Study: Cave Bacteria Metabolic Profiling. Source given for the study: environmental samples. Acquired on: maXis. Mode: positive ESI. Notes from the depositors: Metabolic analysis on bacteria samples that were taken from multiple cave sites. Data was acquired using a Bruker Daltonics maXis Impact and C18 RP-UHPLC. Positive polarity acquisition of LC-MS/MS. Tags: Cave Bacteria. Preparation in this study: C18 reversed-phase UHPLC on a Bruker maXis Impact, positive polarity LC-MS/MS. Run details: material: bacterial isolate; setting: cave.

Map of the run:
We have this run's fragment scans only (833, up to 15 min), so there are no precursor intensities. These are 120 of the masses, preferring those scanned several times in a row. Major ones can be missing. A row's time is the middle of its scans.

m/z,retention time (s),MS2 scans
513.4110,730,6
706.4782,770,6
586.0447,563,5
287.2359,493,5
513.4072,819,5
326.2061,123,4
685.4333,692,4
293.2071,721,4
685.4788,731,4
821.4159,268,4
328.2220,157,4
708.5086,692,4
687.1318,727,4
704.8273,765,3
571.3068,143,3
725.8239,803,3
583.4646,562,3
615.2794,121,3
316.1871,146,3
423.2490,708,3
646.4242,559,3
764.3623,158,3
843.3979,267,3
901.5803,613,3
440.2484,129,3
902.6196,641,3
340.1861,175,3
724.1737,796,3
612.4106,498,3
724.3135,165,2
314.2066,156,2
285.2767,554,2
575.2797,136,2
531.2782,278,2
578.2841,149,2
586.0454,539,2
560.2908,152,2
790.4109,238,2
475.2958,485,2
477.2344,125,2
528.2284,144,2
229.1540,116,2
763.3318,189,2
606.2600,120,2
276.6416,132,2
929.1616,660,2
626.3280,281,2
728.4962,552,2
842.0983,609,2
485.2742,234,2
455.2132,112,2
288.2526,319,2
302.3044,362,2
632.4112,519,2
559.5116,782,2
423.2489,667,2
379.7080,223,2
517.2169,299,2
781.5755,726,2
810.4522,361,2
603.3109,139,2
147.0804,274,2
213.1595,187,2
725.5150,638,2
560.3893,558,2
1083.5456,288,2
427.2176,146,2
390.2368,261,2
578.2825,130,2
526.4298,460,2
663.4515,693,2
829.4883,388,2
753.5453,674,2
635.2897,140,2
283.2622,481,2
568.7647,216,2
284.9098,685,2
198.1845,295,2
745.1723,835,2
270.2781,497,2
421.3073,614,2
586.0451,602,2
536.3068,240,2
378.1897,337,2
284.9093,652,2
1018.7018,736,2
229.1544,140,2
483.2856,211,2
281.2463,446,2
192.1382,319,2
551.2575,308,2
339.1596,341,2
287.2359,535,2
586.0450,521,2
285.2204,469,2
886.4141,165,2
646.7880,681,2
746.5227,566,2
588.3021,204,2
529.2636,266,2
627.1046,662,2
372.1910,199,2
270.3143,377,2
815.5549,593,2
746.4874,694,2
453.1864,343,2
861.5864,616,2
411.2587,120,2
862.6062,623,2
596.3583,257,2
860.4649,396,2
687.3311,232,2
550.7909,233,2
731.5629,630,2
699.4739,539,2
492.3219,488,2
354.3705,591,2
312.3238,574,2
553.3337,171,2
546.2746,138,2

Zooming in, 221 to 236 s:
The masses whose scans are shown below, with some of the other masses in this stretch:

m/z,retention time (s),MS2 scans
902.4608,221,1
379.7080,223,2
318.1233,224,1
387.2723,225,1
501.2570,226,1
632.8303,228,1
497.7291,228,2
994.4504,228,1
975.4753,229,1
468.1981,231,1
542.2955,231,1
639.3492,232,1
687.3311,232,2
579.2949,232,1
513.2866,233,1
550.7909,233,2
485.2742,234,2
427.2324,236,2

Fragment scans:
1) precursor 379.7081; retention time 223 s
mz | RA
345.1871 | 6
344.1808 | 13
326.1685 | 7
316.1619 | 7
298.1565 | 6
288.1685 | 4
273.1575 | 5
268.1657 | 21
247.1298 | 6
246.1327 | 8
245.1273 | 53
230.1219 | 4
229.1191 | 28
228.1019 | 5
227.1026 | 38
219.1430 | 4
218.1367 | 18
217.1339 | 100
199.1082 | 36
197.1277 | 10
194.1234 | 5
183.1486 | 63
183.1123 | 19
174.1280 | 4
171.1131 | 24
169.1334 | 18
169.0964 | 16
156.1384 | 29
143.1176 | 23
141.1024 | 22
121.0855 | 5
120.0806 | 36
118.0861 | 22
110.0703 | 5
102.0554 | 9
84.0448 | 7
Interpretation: Fragments with one fitting formula: 118.0861 C5H12NO2+, 102.0554 C4H8NO2+.

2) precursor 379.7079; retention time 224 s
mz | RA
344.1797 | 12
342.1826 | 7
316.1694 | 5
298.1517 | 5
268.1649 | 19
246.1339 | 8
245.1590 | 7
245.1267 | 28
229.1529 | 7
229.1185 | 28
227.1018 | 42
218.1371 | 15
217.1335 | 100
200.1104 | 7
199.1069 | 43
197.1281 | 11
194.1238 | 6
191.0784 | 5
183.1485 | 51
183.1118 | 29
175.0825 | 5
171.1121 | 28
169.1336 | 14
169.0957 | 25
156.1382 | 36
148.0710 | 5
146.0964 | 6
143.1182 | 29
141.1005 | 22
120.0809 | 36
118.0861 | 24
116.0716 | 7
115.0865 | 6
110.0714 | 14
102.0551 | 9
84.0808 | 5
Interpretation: Fragments with one fitting formula: 118.0861 C5H12NO2+, 116.0716 C5H10NO2+, 115.0865 C5H11N2O+, 102.0551 C4H8NO2+, 84.0808 C5H10N+.

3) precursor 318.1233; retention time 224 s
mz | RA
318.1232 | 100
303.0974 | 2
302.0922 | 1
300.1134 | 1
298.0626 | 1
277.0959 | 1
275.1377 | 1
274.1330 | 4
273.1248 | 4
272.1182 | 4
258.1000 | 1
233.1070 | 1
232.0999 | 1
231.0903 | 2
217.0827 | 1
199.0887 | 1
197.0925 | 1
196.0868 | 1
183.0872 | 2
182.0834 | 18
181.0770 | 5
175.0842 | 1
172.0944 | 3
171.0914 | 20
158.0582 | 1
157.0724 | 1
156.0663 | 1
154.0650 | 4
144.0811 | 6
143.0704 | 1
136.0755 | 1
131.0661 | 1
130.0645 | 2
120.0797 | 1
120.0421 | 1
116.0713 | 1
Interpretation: The ion is C19H16N3O2+.
Peaks:
- 318.1232 C19H16N3O2+ precursor
- 302.0922 C18H12N3O2+ (CH4 lost)
- 300.1134 C19H14N3O+ (H2O lost)
- 277.0959 C17H13N2O2+ (C2H3N lost)
- 274.1330 C18H16N3+ (CO2 lost)
- 272.1182 C18H14N3+ (CH2O2 lost)
- 258.1000 C17H12N3+ (C2H4O2 lost)
- 233.1070 C16H13N2+ (C3H3NO2 lost)
- 231.0903 C16H11N2+ (C3H5NO2 lost)
- 199.0887 C12H11N2O+ (C7H5NO lost)
- 181.0770 C12H9N2+ (C7H7NO2 lost)
- 171.0914 C11H11N2+ (C8H5NO2 lost)
- 154.0650 C11H8N+ (C8H8N2O2 lost)
- 144.0811 C10H10N+ (C9H6N2O2 lost)
- 130.0645 C9H8N+ (C10H8N2O2 lost)

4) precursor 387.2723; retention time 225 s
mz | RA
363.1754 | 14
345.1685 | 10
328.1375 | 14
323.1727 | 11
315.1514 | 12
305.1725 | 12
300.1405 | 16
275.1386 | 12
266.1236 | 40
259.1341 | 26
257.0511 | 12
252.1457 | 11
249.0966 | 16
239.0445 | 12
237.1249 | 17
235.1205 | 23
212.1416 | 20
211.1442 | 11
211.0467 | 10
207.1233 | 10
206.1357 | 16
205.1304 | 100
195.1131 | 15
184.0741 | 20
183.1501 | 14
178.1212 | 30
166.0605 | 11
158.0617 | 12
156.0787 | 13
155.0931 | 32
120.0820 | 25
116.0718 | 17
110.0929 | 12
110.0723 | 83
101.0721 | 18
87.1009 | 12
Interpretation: The ion is C20H36N4NaO2+. This scan alone may not settle the call.
Peaks:
- 205.1304 C10H18N2NaO+ (C10H18N2O lost)
- 183.1501 C10H19N2O+
- 158.0617 C10H8NO+
- 155.0931 C6H11N4O+
- 120.0820 C8H10N+
- 116.0718 C5H10NO2+
- 110.0929 C5H13NNa+
- 110.0723 C5H8N3+
- 101.0721 C4H9N2O+

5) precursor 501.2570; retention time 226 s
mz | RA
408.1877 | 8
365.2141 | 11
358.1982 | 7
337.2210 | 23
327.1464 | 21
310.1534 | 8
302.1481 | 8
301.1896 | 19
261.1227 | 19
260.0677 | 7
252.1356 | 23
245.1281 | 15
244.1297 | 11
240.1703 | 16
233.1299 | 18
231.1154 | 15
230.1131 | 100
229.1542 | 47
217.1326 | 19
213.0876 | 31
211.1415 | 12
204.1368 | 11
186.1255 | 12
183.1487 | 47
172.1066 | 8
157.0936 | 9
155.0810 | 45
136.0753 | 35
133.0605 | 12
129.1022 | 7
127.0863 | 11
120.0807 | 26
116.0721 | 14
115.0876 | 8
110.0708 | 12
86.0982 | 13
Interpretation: Fragments with one fitting formula: 116.0721 C5H10NO2+, 115.0876 C5H11N2O+, 86.0982 C5H12N+.

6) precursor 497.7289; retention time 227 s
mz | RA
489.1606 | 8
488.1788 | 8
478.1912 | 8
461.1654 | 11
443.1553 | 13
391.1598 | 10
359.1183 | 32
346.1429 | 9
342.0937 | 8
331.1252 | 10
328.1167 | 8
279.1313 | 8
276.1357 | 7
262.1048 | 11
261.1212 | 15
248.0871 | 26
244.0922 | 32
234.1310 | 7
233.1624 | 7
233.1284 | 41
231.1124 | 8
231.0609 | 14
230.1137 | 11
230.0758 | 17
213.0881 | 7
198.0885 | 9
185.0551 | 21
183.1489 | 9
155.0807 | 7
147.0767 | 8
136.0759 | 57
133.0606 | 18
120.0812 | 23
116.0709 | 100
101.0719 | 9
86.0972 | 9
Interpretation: Fragments with one fitting formula: 116.0709 C5H10NO2+, 101.0719 C4H9N2O+, 86.0972 C5H12N+.

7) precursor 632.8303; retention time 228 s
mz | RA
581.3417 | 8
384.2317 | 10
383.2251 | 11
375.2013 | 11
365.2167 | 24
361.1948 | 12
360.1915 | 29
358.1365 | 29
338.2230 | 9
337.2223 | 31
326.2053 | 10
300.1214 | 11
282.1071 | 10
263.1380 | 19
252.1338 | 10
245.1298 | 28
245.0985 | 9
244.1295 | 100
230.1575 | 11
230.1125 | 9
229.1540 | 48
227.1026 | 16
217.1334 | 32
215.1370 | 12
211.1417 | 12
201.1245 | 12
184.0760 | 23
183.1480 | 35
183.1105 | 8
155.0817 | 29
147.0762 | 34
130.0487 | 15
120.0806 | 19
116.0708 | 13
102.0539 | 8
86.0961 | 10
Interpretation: Fragments with one fitting formula: 116.0708 C5H10NO2+, 102.0539 C4H8NO2+, 86.0961 C5H12N+.

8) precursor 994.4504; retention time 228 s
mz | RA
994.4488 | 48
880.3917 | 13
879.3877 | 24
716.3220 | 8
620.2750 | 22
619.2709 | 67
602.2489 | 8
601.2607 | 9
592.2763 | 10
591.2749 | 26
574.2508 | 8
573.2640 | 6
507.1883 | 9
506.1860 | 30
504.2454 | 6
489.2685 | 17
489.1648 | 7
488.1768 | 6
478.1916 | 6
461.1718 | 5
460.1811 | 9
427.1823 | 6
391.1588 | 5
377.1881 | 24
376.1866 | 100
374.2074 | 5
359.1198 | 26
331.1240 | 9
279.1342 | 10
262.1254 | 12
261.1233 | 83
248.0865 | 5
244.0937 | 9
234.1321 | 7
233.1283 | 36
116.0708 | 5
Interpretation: Ion formula probably C47H64N9O15+.
Peaks:
- 994.4488 C47H64N9O15+ precursor
- 116.0708 C5H10NO2+

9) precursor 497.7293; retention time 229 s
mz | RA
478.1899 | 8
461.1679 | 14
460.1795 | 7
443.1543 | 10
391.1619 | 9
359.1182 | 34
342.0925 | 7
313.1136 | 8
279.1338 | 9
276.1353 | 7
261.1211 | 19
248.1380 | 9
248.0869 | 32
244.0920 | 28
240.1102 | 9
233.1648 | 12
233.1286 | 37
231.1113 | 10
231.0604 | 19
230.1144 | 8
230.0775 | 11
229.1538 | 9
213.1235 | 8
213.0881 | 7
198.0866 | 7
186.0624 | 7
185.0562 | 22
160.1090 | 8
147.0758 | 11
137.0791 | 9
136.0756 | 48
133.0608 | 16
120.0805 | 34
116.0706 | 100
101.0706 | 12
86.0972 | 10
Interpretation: Fragments with one fitting formula: 116.0706 C5H10NO2+, 101.0706 C4H9N2O+, 86.0972 C5H12N+.

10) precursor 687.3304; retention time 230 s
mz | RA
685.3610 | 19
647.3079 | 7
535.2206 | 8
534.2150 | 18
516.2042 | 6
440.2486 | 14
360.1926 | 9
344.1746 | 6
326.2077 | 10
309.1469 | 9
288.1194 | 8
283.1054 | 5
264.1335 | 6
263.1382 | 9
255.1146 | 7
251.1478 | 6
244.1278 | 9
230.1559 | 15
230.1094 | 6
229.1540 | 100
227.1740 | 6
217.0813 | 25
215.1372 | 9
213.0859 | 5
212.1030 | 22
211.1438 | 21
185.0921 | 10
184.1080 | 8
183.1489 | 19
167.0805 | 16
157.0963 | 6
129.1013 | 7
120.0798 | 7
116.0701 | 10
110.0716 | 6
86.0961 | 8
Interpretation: Fragments with one fitting formula: 116.0701 C5H10NO2+, 86.0961 C5H12N+.

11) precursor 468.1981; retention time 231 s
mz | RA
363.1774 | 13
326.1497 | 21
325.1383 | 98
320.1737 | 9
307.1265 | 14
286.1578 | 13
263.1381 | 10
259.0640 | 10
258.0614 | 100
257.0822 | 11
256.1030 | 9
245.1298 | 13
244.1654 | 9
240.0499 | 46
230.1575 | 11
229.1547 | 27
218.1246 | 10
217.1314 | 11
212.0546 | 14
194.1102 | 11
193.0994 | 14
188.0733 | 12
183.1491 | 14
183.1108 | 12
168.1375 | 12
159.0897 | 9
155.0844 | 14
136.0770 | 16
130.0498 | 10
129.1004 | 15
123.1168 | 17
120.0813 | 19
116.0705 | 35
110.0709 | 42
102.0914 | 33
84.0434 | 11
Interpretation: Fragments with one fitting formula: 116.0705 C5H10NO2+. Tentative formulas, best first: C21H30N3O9+, score 0.10.

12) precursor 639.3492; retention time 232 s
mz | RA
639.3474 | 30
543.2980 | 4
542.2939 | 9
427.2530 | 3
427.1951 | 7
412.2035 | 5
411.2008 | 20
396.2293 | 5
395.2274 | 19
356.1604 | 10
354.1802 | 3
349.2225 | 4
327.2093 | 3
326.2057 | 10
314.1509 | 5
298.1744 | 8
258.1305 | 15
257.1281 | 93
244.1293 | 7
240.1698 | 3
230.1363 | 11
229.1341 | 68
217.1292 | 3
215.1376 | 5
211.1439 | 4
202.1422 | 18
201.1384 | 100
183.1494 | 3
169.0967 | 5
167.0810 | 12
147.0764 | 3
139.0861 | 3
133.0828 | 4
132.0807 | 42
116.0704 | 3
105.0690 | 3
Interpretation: Likely formula C33H46N6O7 ([M+H]+, ion C33H47N6O7+).
Peaks:
- 639.3474 C33H47N6O7+ precursor
- 542.2939 C28H40N5O6+ (C5H7NO lost)
- 257.1281 C15H17N2O2+
- 244.1293 C10H18N3O4+
- 229.1341 C14H17N2O+
- 211.1439 C11H19N2O2+
- 201.1384 C13H17N2+
- 169.0967 C8H13N2O2+
- 167.0810 C8H11N2O2+
- 132.0807 C9H10N+

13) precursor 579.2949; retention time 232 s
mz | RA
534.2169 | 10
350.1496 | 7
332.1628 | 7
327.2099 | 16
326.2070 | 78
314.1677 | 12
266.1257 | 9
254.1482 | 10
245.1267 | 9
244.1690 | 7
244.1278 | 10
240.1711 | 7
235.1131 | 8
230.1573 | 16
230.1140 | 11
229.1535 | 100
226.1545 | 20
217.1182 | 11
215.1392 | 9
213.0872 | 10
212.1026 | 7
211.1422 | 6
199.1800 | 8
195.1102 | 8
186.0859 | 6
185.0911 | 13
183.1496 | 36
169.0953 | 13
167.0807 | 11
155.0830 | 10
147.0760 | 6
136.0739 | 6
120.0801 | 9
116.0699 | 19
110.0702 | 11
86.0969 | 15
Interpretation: Fragments with one fitting formula: 116.0699 C5H10NO2+, 86.0969 C5H12N+.

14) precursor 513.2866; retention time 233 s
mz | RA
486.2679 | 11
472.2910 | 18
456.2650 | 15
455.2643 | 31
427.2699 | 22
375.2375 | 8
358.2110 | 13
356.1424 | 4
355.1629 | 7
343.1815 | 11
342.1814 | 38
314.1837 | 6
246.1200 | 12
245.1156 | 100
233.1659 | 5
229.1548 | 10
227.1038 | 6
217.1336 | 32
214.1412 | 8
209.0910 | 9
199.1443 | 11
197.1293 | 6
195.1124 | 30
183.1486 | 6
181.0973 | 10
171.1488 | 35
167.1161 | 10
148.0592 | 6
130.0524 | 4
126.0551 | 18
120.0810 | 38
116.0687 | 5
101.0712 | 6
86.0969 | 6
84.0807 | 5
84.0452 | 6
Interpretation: Fragments with one fitting formula: 101.0712 C4H9N2O+, 86.0969 C5H12N+, 84.0452 C4H6NO+.

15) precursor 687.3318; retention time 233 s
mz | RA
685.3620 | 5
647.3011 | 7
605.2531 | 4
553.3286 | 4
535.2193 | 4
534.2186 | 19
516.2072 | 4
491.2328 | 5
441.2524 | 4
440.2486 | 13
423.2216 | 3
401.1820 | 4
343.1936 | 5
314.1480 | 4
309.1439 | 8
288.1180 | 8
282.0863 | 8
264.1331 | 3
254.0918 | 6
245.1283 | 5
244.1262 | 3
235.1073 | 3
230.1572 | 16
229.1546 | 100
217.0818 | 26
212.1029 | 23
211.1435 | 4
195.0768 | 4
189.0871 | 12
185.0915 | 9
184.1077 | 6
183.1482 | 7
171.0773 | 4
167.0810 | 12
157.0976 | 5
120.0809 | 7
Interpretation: No annotation.

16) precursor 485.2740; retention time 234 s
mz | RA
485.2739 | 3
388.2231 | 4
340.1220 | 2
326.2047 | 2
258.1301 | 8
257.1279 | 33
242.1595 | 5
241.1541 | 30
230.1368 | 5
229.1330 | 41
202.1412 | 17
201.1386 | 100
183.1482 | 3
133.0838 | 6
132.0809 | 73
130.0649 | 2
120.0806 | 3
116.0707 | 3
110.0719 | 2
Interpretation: Likely formula C26H36N4O5 ([M+H]+, ion C26H37N4O5+). Class: Carboxylic acids and derivatives.
Peaks:
- 485.2739 C26H37N4O5+ precursor
- 257.1279 C15H17N2O2+
- 241.1541 C12H21N2O3+
- 229.1330 C14H17N2O+
- 201.1386 C13H17N2+
- 132.0809 C9H10N+

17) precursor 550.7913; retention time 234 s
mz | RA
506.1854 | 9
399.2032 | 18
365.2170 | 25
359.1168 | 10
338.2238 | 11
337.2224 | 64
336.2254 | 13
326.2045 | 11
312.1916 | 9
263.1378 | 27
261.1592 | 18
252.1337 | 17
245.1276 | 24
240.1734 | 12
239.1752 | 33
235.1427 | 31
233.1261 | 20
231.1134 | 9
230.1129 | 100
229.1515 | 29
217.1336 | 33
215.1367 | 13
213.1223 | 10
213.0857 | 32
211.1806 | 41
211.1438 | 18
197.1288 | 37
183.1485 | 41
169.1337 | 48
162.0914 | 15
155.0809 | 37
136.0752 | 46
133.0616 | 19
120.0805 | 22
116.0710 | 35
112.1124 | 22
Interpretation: Fragments with one fitting formula: 116.0710 C5H10NO2+, 112.1124 C7H14N+.

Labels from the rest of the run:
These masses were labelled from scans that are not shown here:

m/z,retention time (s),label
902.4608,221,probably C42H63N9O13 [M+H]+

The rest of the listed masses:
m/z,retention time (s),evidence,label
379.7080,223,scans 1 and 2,unassigned
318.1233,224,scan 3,C19H16N3O2+
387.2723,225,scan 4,probably C20H36N4NaO2+
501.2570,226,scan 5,unassigned
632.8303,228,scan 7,unassigned
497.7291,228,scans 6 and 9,unassigned
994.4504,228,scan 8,tentatively C47H64N9O15+
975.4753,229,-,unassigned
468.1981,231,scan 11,unassigned
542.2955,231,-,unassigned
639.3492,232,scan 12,probably C33H46N6O7 [M+H]+
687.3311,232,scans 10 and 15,unassigned
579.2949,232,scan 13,unassigned
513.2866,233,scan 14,unassigned
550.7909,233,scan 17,unassigned
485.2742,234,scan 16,probably C26H36N4O5 [M+H]+
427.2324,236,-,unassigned